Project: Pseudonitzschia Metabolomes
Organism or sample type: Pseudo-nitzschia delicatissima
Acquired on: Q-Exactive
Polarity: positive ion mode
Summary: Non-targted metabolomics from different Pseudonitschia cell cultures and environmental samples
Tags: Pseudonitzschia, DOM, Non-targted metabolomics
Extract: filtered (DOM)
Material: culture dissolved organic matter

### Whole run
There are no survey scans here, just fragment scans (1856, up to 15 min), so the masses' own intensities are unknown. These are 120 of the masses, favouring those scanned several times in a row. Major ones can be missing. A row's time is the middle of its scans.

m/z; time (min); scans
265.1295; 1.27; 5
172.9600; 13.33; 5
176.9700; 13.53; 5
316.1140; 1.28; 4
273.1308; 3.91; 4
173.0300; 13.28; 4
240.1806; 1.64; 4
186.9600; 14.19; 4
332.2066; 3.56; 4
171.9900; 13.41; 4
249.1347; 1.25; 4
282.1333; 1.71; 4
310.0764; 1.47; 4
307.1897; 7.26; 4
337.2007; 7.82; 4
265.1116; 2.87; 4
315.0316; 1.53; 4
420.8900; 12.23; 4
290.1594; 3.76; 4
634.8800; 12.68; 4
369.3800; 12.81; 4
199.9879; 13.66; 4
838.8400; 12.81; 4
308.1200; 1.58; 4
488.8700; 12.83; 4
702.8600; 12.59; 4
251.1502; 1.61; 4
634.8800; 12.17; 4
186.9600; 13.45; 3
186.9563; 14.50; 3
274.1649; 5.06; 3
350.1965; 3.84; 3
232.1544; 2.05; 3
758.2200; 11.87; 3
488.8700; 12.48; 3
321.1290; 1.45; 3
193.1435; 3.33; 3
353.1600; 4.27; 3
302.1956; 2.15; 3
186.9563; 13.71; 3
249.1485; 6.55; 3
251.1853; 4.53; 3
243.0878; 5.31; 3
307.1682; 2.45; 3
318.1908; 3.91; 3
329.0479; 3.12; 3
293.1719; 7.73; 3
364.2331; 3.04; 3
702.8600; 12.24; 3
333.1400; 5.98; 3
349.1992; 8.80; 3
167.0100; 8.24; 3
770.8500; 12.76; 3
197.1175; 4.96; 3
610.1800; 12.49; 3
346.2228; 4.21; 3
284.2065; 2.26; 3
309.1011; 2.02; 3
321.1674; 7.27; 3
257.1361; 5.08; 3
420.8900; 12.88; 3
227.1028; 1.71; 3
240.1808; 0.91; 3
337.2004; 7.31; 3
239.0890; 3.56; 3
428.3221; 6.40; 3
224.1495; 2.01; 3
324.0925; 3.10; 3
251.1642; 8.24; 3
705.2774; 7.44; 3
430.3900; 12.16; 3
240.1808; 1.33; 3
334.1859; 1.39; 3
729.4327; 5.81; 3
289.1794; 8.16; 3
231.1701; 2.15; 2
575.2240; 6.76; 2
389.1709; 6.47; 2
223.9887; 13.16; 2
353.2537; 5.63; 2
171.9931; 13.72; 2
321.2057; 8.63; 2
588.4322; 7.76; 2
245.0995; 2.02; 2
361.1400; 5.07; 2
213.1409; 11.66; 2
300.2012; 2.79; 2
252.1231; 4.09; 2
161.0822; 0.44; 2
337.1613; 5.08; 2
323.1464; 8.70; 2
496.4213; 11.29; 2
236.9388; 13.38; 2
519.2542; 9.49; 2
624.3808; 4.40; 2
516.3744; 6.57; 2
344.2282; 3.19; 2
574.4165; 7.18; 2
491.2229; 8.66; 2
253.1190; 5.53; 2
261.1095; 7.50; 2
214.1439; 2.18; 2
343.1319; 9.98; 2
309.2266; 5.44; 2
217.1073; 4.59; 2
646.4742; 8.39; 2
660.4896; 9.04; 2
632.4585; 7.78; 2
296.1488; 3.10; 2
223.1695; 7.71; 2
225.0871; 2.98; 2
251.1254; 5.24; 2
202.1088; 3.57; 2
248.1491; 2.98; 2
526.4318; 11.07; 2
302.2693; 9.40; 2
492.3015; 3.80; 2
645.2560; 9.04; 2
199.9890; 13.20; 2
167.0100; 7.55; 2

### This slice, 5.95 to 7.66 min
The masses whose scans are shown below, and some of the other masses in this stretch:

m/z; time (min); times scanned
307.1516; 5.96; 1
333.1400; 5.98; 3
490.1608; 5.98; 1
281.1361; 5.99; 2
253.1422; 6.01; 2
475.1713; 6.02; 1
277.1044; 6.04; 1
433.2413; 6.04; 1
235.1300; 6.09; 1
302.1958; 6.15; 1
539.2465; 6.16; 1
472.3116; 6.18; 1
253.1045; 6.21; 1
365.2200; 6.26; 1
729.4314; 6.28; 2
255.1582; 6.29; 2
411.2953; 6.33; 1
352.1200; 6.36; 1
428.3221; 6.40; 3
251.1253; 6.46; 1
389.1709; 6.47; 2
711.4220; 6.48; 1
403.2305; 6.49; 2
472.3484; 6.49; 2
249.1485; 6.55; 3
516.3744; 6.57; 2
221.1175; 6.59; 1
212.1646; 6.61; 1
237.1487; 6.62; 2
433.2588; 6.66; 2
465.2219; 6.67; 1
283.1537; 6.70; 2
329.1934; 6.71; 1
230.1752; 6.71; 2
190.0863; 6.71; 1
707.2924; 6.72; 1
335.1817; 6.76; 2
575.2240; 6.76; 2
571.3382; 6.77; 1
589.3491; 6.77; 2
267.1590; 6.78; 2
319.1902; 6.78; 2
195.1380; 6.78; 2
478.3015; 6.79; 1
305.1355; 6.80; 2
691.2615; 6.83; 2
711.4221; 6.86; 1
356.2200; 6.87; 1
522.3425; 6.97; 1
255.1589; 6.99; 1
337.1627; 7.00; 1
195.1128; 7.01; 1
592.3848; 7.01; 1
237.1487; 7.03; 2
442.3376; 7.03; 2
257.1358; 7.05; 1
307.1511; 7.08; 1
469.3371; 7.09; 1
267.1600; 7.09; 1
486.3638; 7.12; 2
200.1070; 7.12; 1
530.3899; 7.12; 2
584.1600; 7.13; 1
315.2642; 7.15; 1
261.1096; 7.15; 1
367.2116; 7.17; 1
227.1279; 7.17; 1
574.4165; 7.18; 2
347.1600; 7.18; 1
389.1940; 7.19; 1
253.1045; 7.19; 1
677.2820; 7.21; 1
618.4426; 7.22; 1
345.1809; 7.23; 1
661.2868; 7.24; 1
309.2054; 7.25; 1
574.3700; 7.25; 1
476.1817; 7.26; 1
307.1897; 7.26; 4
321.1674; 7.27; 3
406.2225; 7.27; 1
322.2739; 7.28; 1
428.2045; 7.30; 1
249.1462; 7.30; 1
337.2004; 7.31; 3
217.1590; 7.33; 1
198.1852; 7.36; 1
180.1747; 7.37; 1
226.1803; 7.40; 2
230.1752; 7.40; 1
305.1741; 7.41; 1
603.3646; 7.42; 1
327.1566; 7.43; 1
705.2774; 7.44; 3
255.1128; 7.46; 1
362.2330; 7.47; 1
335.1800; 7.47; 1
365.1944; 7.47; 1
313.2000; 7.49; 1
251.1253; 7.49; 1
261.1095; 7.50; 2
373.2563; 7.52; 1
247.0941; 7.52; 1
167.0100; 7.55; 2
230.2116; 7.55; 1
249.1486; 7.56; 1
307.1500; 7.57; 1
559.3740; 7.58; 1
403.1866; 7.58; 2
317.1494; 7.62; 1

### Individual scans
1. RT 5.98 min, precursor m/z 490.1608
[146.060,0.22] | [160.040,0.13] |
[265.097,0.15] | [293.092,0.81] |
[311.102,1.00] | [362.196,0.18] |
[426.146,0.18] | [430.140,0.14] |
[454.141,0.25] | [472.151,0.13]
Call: Likely formula C26H23N3O7 ([M+H]+, ion C26H24N3O7+). Likely class: Benzene and substituted derivatives.
Fragment ions: 472.151 C26H22N3O6+ (H2O lost); 454.141 C26H20N3O5+ (2 H2O lost); 430.140 C24H20N3O5+ (C2H4O2 lost); 426.146 C25H20N3O4+ (CH2O2 + H2O lost); 311.102 C17H15N2O4+; 293.092 C17H13N2O3+; 265.097 C16H13N2O2+; 160.040 C9H6NO2+; 146.060 C9H8NO+

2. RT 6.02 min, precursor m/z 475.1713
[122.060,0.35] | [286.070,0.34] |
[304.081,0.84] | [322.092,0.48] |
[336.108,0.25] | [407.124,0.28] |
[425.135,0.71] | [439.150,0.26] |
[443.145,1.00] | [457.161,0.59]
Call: Likely formula C23H26N2O9 ([M+H]+, ion C23H27N2O9+).
Fragment ions: 457.161 C23H25N2O8+ (H2O lost); 443.145 C22H23N2O8+ (CH4O lost); 439.150 C23H23N2O7+ (2 H2O lost); 425.135 C22H21N2O7+; 407.124 C22H19N2O6+; 336.108 C16H18NO7+; 322.092 C15H16NO7+; 304.081 C15H14NO6+; 286.070 C15H12NO5+; 122.060 C7H8NO+

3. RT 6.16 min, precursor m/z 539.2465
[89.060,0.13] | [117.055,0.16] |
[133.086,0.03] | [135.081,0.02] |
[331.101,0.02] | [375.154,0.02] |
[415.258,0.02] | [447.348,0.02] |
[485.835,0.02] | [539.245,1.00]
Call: Fragments with one fitting formula: 135.081 C9H11O+, 133.086 C6H13O3+, 117.055 C5H9O3+, 89.060 C4H9O2+. Often a marker: 133.086 (polyethylene glycol unit), 89.060 (polyethylene glycol unit); isomers are possible. Tentative formulas, best first: C22H39N2O13+ 0.09. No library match.

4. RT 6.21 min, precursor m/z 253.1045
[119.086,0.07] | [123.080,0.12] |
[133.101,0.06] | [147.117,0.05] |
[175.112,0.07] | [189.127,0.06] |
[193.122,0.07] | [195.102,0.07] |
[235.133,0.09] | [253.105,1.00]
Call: Tentative composition C11H18NaO5+.
Fragment ions: 253.105 C11H18NaO5+ (precursor); 195.102 C11H15O3+; 133.101 C10H13+; 123.080 C8H11O+; 119.086 C9H11+

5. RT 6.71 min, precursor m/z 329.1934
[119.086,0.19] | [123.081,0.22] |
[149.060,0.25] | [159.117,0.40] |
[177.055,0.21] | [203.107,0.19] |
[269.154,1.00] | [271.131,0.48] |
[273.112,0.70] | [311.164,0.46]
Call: Fragments with one fitting formula: 159.117 C12H15+, 123.081 C8H11O+, 119.086 C9H11+. Formula: undetermined. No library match.

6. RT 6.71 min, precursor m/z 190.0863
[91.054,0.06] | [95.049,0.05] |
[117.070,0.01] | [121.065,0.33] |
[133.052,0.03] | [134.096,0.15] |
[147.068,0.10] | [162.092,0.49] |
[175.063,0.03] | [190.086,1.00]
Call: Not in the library, but it fragments like 1,7-dimethyl-1H-indole-3-carbaldehyde (Cc1cccc2c(C=O)cn(C)c12) offset by +15.9949 = +O. (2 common, 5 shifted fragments) Ion C11H12NO2+, neutral C11H11NO2. Treat the relationship as a lead only.
Fragment ions: 190.086 C11H12NO2+ (precursor); 162.092 C10H12NO+ (CO lost); 147.068 C9H9NO+•; 121.065 C8H9O+ (C3H3NO lost); 95.049 C6H7O+ (C5H5NO lost)

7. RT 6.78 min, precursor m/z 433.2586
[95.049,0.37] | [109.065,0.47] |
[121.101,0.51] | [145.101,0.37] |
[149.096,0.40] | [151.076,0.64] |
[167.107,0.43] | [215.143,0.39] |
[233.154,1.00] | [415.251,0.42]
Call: Ion formula C25H37O6+; adduct and structure open.
Fragment ions: 233.154 C15H21O2+; 215.143 C15H19O+; 167.107 C10H15O2+; 151.076 C9H11O2+; 149.096 C10H13O+; 145.101 C11H13+; 121.101 C9H13+; 109.065 C7H9O+; 95.049 C6H7O+

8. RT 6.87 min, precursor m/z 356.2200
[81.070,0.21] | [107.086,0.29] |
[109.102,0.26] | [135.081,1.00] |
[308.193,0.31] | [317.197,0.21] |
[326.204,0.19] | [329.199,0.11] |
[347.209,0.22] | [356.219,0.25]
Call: Fragments with one fitting formula: 135.081 C9H11O+, 109.102 C8H13+, 107.086 C8H11+, 81.070 C6H9+. Formula: undetermined. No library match.

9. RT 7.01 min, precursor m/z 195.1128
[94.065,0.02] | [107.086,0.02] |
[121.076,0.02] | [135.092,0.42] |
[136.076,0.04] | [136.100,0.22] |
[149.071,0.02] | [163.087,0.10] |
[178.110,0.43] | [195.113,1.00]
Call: Likely formula C10H14N2O2 ([M+H]+, ion C10H15N2O2+).
Fragment ions: 195.113 C10H15N2O2+ (precursor); 178.110 C10H14N2O+•; 163.087 C9H11N2O+ (CH4O lost); 149.071 C8H9N2O+ (C2H6O lost); 136.100 C8H12N2+•; 136.076 C8H10NO+ (C2H5NO lost); 135.092 C8H11N2+ (C2H4O2 lost); 121.076 C7H9N2+ (C3H6O2 lost); 107.086 C8H11+ (C2H4N2O2 lost); 94.065 C6H8N+

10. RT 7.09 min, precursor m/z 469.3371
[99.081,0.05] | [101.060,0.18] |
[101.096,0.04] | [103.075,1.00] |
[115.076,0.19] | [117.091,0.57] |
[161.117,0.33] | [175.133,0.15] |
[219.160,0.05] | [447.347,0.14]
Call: Likely formula C23H48O9 ([M+H]+, ion C23H49O9+).
Fragment ions: 219.160 C11H23O4+; 175.133 C9H19O3+; 161.117 C8H17O3+; 117.091 C6H13O2+; 115.076 C6H11O2+; 103.075 C5H11O2+; 101.060 C5H9O2+; 99.081 C6H11O+
Structure candidates for C23H48O9 [M+H]+, most likely first: CCOCC(O)COC(C)COC(C)COC(C)COC(C)COC(C)COC(C)CO 0.10; CC(O)COC(C)COC(C)COC(C)COC(C)COC(C)COC(C)COCCO (in silico) 0.09; CC(CO)OCC(C)OCC(C)OCC(C)OCC(C)OCC(C)OCC(C)OCCO (in silico) 0.07; not listed 0.74

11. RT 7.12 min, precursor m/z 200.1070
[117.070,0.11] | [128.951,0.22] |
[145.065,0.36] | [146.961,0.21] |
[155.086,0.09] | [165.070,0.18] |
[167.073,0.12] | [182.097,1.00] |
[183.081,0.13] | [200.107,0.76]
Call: Likely formula C13H13NO ([M+H]+, ion C13H14NO+).
Fragment ions: 200.107 C13H14NO+ (precursor); 183.081 C13H11O+ (NH3 lost); 182.097 C13H12N+ (H2O lost); 167.073 C12H9N+•; 165.070 C13H9+ (H2O + NH3 lost); 155.086 C12H11+ (CH3NO lost); 145.065 C10H9O+ (C3H5N lost); 117.070 C9H9+ (C4H5NO lost)
Structure candidates for C13H13NO [M+H]+, most likely first: 2-(1-oxo-3,4-dihydro-2H-naphthalen-2-yl)propanenitrile, CC(C#N)C1CCc2ccccc2C1=O 0.34; 3-(1-oxo-3,4-dihydro-2H-naphthalen-2-yl)propanenitrile, N#CCCC1CCc2ccccc2C1=O 0.12; N#CCC1CCCc2ccccc2C1=O 0.05; 3-(2-methyl-3-oxo-1H-inden-2-yl)propanenitrile, CC1(CCC#N)Cc2ccccc2C1=O 0.05; not listed 0.44

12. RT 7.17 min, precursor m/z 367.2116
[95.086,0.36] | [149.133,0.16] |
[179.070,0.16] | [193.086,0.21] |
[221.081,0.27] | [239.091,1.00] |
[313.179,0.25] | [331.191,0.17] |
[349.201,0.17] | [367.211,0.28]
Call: Tentative composition C20H31O6+.
Fragment ions: 367.211 C20H31O6+ (precursor); 349.201 C20H29O5+ (H2O lost); 331.191 C20H27O4+ (2 H2O lost); 313.179 C20H25O3+ (3 H2O lost); 239.091 C12H15O5+; 221.081 C12H13O4+; 193.086 C11H13O3+; 179.070 C10H11O3+; 149.133 C11H17+; 95.086 C7H11+

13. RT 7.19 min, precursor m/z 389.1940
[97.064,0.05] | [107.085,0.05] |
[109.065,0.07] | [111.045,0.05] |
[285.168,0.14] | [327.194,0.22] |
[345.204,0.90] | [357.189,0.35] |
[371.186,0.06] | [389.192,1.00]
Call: Ion formula C20H30NaO6+; adduct and structure open.
Fragment ions: 389.192 C20H30NaO6+ (precursor); 345.204 C19H30NaO4+ (CO2 lost); 327.194 C19H28NaO3+ (CH2O3 lost); 285.168 C13H26NaO5+; 111.045 C6H7O2+; 109.065 C7H9O+; 107.085 C8H11+; 97.064 C6H9O+

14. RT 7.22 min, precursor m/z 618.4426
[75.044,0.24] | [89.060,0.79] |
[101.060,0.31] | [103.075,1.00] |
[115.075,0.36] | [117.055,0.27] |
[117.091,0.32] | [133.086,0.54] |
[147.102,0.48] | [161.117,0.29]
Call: Likely formula C29H60O12 ([M+NH4]+, ion C29H64NO12+).
Fragment ions: 161.117 C8H17O3+; 147.102 C7H15O3+; 133.086 C6H13O3+; 117.091 C6H13O2+; 117.055 C5H9O3+; 115.075 C6H11O2+; 103.075 C5H11O2+; 101.060 C5H9O2+; 89.060 C4H9O2+; 75.044 C3H7O2+

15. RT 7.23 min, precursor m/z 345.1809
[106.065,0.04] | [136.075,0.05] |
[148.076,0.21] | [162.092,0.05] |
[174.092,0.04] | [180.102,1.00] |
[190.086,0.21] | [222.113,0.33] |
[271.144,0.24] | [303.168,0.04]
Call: Tentative formulas, best first: C19H25N2O4+ 0.88. Top candidate: [M+H]+ of C19H24N2O4. Assuming C19H25N2O4+: assigned product ions: 271.144 C16H19N2O2+, 222.113 C12H16NO3+, 190.086 C11H12NO2+, 180.102 C10H14NO2+, 162.092 C10H12NO+, 148.076 C9H10NO+, 136.075 C8H10NO+. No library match.

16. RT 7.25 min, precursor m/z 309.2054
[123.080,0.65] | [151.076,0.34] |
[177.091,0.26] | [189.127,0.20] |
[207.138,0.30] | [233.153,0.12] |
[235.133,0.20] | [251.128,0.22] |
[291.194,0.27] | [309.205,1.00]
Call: Ion formula C18H29O4+; adduct and structure open. This scan alone may not settle the call.
Fragment ions: 309.205 C18H29O4+ (precursor); 251.128 C14H19O4+ (C4H10 lost); 235.133 C14H19O3+ (C4H10O lost); 207.138 C13H19O2+; 189.127 C13H17O+; 177.091 C11H13O2+; 151.076 C9H11O2+; 123.080 C8H11O+

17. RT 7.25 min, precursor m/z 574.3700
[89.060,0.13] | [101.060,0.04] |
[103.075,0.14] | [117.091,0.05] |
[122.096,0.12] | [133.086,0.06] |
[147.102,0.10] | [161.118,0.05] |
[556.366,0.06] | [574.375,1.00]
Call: Fragments with one fitting formula: 161.118 C8H17O3+, 147.102 C7H15O3+, 133.086 C6H13O3+, 122.096 C8H12N+, 117.091 C6H13O2+, 103.075 C5H11O2+, 101.060 C5H9O2+, 89.060 C4H9O2+. Often a marker: 133.086 (polyethylene glycol unit), 89.060 (polyethylene glycol unit); isomers are possible. Tentative formulas, best first: C28H52N3O9+ 0.14. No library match.

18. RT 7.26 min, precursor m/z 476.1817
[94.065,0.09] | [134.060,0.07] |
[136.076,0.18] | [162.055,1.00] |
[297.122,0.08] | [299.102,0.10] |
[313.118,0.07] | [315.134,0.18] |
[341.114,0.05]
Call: Tentative composition C26H26N3O6+.
Fragment ions: 341.114 C18H17N2O5+; 315.134 C17H19N2O4+; 313.118 C17H17N2O4+; 299.102 C16H15N2O4+; 297.122 C17H17N2O3+; 162.055 C9H8NO2+; 136.076 C8H10NO+; 134.060 C8H8NO+; 94.065 C6H8N+

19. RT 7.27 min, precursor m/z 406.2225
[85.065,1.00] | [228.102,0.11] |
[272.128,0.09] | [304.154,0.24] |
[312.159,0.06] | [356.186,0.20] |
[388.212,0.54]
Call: Likely formula C22H31NO6 ([M+H]+, ion C22H32NO6+).
Fragment ions: 388.212 C22H30NO5+ (H2O lost); 356.186 C21H26NO4+; 312.159 C19H22NO3+; 304.154 C17H22NO4+; 272.128 C16H18NO3+; 228.102 C14H14NO2+; 85.065 C5H9O+

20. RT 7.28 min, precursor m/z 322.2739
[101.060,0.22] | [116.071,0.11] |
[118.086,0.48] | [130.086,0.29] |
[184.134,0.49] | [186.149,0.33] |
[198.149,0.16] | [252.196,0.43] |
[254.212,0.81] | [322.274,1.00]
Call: Likely formula C20H35NO2 ([M+H]+, ion C20H36NO2+).
Fragment ions: 322.274 C20H36NO2+ (precursor); 254.212 C15H28NO2+ (C5H8 lost); 252.196 C15H26NO2+ (C5H10 lost); 198.149 C11H20NO2+; 186.149 C10H20NO2+; 184.134 C10H18NO2+; 130.086 C6H12NO2+; 118.086 C5H12NO2+; 116.071 C5H10NO2+; 101.060 C5H9O2+

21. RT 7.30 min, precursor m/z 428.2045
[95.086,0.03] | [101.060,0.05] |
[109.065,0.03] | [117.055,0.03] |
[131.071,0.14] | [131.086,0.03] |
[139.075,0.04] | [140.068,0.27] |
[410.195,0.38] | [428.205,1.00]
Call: Appears at about the same time as scan 19, and together they fit one molecule, C22H31NO6, as [M+H]+ there and [M+Na]+ here. That would make the ion C22H31NNaO6+.
Fragment ions: 428.205 C22H31NNaO6+ (precursor); 410.195 C22H29NNaO5+ (H2O lost); 140.068 C5H11NNaO2+; 139.075 C8H11O2+; 131.086 C10H11+; 131.071 C6H11O3+; 117.055 C5H9O3+; 109.065 C7H9O+; 101.060 C5H9O2+; 95.086 C7H11+

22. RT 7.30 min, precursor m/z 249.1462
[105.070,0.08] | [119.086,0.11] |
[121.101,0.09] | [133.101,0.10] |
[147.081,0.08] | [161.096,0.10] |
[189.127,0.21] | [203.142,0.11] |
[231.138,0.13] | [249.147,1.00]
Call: Fragments with one fitting formula: 121.101 C9H13+. Formula: undetermined. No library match.

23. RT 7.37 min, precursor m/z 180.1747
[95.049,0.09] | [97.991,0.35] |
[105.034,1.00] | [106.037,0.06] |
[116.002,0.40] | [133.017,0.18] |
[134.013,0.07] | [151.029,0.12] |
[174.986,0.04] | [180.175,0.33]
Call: Tentative composition C12H22N+. This ion alone may not settle the call. Some main peaks are unassigned, so the spectrum may be mixed.

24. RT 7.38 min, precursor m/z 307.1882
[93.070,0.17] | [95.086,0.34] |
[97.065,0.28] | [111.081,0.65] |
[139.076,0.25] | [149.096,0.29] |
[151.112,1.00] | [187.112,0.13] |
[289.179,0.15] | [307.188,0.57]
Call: Tentative composition C16H28NaO4+. This spectrum alone may not be enough to confirm it.
Fragment ions: 307.188 C16H28NaO4+ (precursor); 187.112 C13H15O+; 151.112 C10H15O+; 149.096 C10H13O+; 139.076 C8H11O2+; 111.081 C7H11O+; 97.065 C6H9O+; 95.086 C7H11+; 93.070 C7H9+

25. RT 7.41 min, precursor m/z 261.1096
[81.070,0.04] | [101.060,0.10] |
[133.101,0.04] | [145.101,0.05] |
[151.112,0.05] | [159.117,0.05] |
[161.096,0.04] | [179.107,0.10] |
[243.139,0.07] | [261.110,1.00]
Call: Likely formula C13H18O4 ([M+Na]+, ion C13H18NaO4+). This scan alone may not settle the call.
Fragment ions: 261.110 C13H18NaO4+ (precursor); 179.107 C11H15O2+ (C2H3NaO2 lost); 161.096 C11H13O+; 159.117 C12H15+; 151.112 C10H15O+; 145.101 C11H13+; 133.101 C10H13+; 101.060 C5H9O2+; 81.070 C6H9+

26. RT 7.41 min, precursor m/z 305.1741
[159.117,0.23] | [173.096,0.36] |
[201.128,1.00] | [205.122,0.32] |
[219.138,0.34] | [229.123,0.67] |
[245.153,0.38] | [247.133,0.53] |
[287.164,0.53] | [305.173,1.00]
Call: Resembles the [M+H-2H2O]+ spectrum of Dihydroartemisinin (CC1CCC2C(C)C(O)OC3OC4(C)CCC1C32OO4, m/z 249.1485); the precursor differs by +C3H4O. (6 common, 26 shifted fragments) That gives C18H25O4+. Treat the relationship as a lead only.
Fragment ions: 305.173 C18H25O4+ (precursor); 287.164 C18H23O3+ (H2O lost); 247.133 C15H19O3+ (C3H6O lost); 245.153 C16H21O2+ (C2H4O2 lost); 229.123 C15H17O2+ (C3H8O2 lost); 219.138 C14H19O2+ (C4H6O2 lost); 205.122 C13H17O2+; 201.128 C14H17O+; 173.096 C12H13O+

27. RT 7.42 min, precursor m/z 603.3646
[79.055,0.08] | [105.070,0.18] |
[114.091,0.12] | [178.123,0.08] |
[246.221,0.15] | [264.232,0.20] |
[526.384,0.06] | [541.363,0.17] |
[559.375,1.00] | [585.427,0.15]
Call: Neutral losses: CO2 to 559.375. Fragments with one fitting formula: 114.091 C6H12NO+, 105.070 C8H9+, 79.055 C6H7+. Tentative formulas, best first: C33H51N2O8+ 0.35. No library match.

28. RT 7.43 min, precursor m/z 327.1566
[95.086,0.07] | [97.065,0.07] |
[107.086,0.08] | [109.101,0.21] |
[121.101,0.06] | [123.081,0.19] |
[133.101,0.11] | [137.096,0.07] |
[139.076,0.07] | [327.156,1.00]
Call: Tentative composition C18H24NaO4+.
Fragment ions: 327.156 C18H24NaO4+ (precursor); 139.076 C8H11O2+; 137.096 C9H13O+; 133.101 C10H13+; 123.081 C8H11O+; 121.101 C9H13+; 109.101 C8H13+; 107.086 C8H11+; 97.065 C6H9O+; 95.086 C7H11+

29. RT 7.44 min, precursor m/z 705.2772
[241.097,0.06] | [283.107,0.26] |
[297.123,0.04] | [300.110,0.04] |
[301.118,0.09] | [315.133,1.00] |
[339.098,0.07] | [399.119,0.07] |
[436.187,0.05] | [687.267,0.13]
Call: Likely formula C36H40N4O11 ([M+H]+, ion C36H41N4O11+).
Fragment ions: 687.267 C36H39N4O10+ (H2O lost); 436.187 C24H26N3O5+; 399.119 C20H19N2O7+; 339.098 C18H15N2O5+; 315.133 C17H19N2O4+; 301.118 C16H17N2O4+; 297.123 C17H17N2O3+; 283.107 C16H15N2O3+; 241.097 C14H13N2O2+

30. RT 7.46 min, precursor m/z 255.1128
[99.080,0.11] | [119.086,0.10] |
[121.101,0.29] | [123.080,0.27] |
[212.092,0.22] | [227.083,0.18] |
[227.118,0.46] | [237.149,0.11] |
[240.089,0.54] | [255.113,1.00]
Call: Likely formula C15H14N2O2 ([M+H]+, ion C15H15N2O2+).
Fragment ions: 255.113 C15H15N2O2+ (precursor); 240.089 C14H12N2O2+•; 227.118 C14H15N2O+ (CO lost); 227.083 C13H11N2O2+ (C2H4 lost); 123.080 C8H11O+; 119.086 C9H11+

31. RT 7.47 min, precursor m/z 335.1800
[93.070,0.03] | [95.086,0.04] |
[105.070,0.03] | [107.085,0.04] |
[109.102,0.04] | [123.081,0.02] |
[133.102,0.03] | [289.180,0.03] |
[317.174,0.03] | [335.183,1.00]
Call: Fragments with one fitting formula: 133.102 C10H13+, 123.081 C8H11O+, 109.102 C8H13+, 107.085 C8H11+, 105.070 C8H9+, 95.086 C7H11+, 93.070 C7H9+. Formula: undetermined. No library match.

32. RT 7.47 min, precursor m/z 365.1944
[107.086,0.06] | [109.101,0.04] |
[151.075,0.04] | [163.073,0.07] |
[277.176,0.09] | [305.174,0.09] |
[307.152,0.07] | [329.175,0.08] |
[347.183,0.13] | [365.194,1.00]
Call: Tentative composition C20H29O6+. This scan alone may not settle the call.
Fragment ions: 365.194 C20H29O6+ (precursor); 329.175 C20H25O4+ (2 H2O lost); 305.174 C18H25O4+ (C2H4O2 lost); 151.075 C9H11O2+; 109.101 C8H13+; 107.086 C8H11+

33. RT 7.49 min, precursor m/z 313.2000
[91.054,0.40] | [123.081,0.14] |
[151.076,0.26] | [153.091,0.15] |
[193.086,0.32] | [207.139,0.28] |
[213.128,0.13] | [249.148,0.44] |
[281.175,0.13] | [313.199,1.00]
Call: Neutral losses: CH4O to 281.175. Tentative formulas, best first: C17H29O5+ 0.79. Assuming C17H29O5+: assigned ions: 281.175 C16H25O4+, 249.148 C15H21O3+, 213.128 C15H17O+, 207.139 C13H19O2+, 153.091 C9H13O2+, 151.076 C9H11O2+, 123.081 C8H11O+, 91.054 C7H7+. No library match.

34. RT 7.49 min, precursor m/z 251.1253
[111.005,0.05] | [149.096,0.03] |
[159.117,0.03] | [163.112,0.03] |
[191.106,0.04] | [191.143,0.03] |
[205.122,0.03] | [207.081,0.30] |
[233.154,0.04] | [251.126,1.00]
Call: Tentative composition C12H20NaO4+. This scan alone may not settle the call.

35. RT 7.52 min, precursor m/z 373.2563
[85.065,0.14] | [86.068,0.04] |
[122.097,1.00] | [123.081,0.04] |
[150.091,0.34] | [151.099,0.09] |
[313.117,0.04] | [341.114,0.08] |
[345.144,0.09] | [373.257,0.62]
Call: Tentative composition C18H38NaO6+. This ion alone may not settle the call.

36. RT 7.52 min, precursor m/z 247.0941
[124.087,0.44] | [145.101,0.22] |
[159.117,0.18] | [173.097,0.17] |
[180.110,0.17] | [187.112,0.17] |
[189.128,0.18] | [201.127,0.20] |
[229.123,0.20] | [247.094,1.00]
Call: Likely formula C12H16O4 ([M+Na]+, ion C12H16NaO4+).
Fragment ions: 247.094 C12H16NaO4+ (precursor); 173.097 C12H13O+; 145.101 C11H13+

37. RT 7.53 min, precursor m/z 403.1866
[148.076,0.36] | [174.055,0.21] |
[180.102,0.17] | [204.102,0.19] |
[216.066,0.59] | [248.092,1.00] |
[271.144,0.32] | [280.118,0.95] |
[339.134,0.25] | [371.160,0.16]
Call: Likely formula C21H26N2O6 ([M+H]+, ion C21H27N2O6+).
Fragment ions: 371.160 C20H23N2O5+ (CH4O lost); 339.134 C19H19N2O4+; 280.118 C14H18NO5+; 271.144 C16H19N2O2+; 248.092 C13H14NO4+; 216.066 C12H10NO3+; 204.102 C12H14NO2+; 180.102 C10H14NO2+; 174.055 C10H8NO2+; 148.076 C9H10NO+

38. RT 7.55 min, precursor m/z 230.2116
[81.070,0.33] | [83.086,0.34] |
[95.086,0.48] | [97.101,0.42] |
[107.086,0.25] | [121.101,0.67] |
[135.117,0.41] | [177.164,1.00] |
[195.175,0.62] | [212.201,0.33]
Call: Ion formula C13H28NO2+; adduct and structure open. Likely class: Fatty Acyls.
Fragment ions: 212.201 C13H26NO+ (H2O lost); 195.175 C13H23O+ (H2O + NH3 lost); 177.164 C13H21+ (2 H2O + NH3 lost); 135.117 C10H15+; 121.101 C9H13+; 107.086 C8H11+; 97.101 C7H13+; 95.086 C7H11+; 83.086 C6H11+; 81.070 C6H9+

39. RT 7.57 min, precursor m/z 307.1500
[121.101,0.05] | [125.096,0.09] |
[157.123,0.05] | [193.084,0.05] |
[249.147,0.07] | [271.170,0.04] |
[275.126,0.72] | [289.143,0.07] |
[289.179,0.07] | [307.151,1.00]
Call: Likely formula C15H24O5 ([M+Na]+, ion C15H24NaO5+). This scan alone may not settle the call.
Fragment ions: 307.151 C15H24NaO5+ (precursor); 275.126 C14H20NaO4+ (CH4O lost); 249.147 C13H22NaO3+ (C2H2O2 lost); 193.084 C9H14NaO3+; 157.123 C9H17O2+; 125.096 C8H13O+; 121.101 C9H13+
Structure candidates for C15H24O5 [M+Na]+, most likely first: CC(C=O)C1CCC(C)C2CCC(C)(O)OOC12C=O 0.05; Dihydroartemisinin, CC1CCC2C(C)C(O)OC3OC4(C)CCC1C32OO4 0.05; CC1CCC2C(C)C(O)OC3OC4(C)OC32C1CC4O 0.03; not listed 0.87

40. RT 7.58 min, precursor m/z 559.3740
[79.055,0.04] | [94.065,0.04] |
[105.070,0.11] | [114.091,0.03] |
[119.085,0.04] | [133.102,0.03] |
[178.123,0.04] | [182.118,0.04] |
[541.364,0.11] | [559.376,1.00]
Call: Tentative composition C32H51N2O6+.
Fragment ions: 559.376 C32H51N2O6+ (precursor); 541.364 C32H49N2O5+ (H2O lost); 182.118 C10H16NO2+; 178.123 C11H16NO+; 133.102 C10H13+; 119.085 C9H11+; 114.091 C6H12NO+; 105.070 C8H9+; 94.065 C6H8N+; 79.055 C6H7+

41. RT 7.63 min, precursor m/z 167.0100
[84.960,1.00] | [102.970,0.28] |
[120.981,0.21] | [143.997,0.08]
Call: Probably not a sample metabolite as such: calcium adduct ion, CaC3H8N2O2Na+.

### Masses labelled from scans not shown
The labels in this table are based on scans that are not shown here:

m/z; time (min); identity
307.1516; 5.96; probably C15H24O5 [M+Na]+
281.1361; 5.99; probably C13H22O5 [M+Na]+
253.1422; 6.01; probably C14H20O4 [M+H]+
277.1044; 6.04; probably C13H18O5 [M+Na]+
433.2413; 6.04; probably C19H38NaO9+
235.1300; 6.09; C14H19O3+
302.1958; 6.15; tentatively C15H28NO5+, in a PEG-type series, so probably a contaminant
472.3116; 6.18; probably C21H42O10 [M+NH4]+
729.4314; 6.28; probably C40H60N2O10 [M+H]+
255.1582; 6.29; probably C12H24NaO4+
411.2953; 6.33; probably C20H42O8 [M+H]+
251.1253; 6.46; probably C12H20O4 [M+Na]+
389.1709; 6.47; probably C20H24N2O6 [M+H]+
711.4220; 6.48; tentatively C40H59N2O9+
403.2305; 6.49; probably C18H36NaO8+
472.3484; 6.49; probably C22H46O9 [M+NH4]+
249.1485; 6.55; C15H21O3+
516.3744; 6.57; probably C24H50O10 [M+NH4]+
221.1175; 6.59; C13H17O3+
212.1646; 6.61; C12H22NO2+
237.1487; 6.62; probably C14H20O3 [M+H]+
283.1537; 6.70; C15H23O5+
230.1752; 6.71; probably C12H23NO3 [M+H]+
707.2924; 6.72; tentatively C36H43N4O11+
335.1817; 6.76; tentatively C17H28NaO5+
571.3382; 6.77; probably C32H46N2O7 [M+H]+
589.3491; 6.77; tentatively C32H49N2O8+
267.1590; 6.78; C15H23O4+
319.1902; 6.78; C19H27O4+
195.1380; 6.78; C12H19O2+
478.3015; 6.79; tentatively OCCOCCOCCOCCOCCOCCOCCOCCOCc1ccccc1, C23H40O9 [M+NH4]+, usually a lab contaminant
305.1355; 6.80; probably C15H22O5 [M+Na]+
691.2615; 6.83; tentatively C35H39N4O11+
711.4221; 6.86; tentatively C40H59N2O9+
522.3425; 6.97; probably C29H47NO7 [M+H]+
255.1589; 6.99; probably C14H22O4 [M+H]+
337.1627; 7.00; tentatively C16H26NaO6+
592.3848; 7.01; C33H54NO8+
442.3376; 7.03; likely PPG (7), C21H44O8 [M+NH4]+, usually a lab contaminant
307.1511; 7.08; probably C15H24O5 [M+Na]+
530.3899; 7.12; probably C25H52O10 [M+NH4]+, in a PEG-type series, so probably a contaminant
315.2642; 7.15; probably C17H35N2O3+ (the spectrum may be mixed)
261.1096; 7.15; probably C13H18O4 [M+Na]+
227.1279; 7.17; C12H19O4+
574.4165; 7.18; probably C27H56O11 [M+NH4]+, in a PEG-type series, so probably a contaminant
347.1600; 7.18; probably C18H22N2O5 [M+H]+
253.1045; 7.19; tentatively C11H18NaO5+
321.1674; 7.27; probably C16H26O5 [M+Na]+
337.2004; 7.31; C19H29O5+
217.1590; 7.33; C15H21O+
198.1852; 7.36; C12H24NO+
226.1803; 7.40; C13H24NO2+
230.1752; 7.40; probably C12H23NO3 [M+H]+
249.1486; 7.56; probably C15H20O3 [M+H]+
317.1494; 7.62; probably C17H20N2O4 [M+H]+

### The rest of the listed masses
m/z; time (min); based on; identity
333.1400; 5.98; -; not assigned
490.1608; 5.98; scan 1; probably C26H23N3O7 [M+H]+
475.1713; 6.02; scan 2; probably C23H26N2O9 [M+H]+
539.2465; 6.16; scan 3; not assigned
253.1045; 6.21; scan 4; tentatively C11H18NaO5+
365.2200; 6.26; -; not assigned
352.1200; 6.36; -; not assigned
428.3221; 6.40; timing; probably [M+NH4]+ of the molecule that gives 411.2953 (C20H42O8)
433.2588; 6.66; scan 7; C25H37O6+
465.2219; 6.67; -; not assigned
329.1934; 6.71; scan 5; not assigned
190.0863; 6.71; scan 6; C11H12NO2+
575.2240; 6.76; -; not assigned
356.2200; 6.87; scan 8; not assigned
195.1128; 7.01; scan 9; probably C10H14N2O2 [M+H]+
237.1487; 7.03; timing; probably [M+H-H2O]+ of the molecule that gives 255.1589 (C14H22O4)
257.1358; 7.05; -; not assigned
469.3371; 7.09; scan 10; probably C23H48O9 [M+H]+
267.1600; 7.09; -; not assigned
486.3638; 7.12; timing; probably [M+NH4]+ of the molecule that gives 469.3371 (C23H48O9)
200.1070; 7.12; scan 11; probably C13H13NO [M+H]+
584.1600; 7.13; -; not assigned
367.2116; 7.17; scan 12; tentatively C20H31O6+
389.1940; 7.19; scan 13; C20H30NaO6+
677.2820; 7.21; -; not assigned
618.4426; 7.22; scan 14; probably C29H60O12 [M+NH4]+, in a PEG-type series, so probably a contaminant
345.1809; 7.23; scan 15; not assigned
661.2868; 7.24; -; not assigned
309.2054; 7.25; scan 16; probably C18H29O4+
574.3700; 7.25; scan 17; not assigned
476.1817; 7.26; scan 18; tentatively C26H26N3O6+
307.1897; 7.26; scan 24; tentatively C16H28NaO4+
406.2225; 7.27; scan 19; probably C22H31NO6 [M+H]+
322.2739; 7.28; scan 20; probably C20H35NO2 [M+H]+
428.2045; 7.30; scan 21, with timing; probably [M+Na]+ of the molecule that gives 406.2225 (C22H31NO6)
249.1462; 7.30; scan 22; not assigned
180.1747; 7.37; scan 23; tentatively C12H22N+ (the spectrum may be mixed)
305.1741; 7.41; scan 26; C18H25O4+
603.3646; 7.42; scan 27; not assigned
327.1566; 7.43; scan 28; tentatively C18H24NaO4+
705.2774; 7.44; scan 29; probably C36H40N4O11 [M+H]+
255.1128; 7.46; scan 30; probably C15H14N2O2 [M+H]+
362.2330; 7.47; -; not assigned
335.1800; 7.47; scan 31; not assigned
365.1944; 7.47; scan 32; tentatively C20H29O6+
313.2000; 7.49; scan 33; not assigned
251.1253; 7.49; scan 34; tentatively C12H20NaO4+
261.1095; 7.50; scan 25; probably C13H18O4 [M+Na]+
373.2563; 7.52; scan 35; tentatively C18H38NaO6+
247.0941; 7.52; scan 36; probably C12H16O4 [M+Na]+
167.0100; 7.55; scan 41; probably a calcium adduct ion
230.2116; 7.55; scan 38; C13H28NO2+
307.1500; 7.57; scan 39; probably C15H24O5 [M+Na]+
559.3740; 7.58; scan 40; tentatively C32H51N2O6+
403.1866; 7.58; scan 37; probably C21H26N2O6 [M+H]+

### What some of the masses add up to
- At 6.33 min, 2 masses probably come from one molecule, C20H42O8: 411.2953 [M+H]+ and 428.3221 [M+NH4]+.
- At 6.99 min, 2 masses probably come from one molecule, C14H22O4: 255.1589 [M+H]+ and 237.1487 [M+H-H2O]+.
- At 7.09 min, 2 masses probably come from one molecule, C23H48O9: 469.3371 [M+H]+ and 486.3638 [M+NH4]+.
- At 7.27 min, 2 masses probably come from one molecule, C22H31NO6: 406.2225 [M+H]+ and 428.2045 [M+Na]+.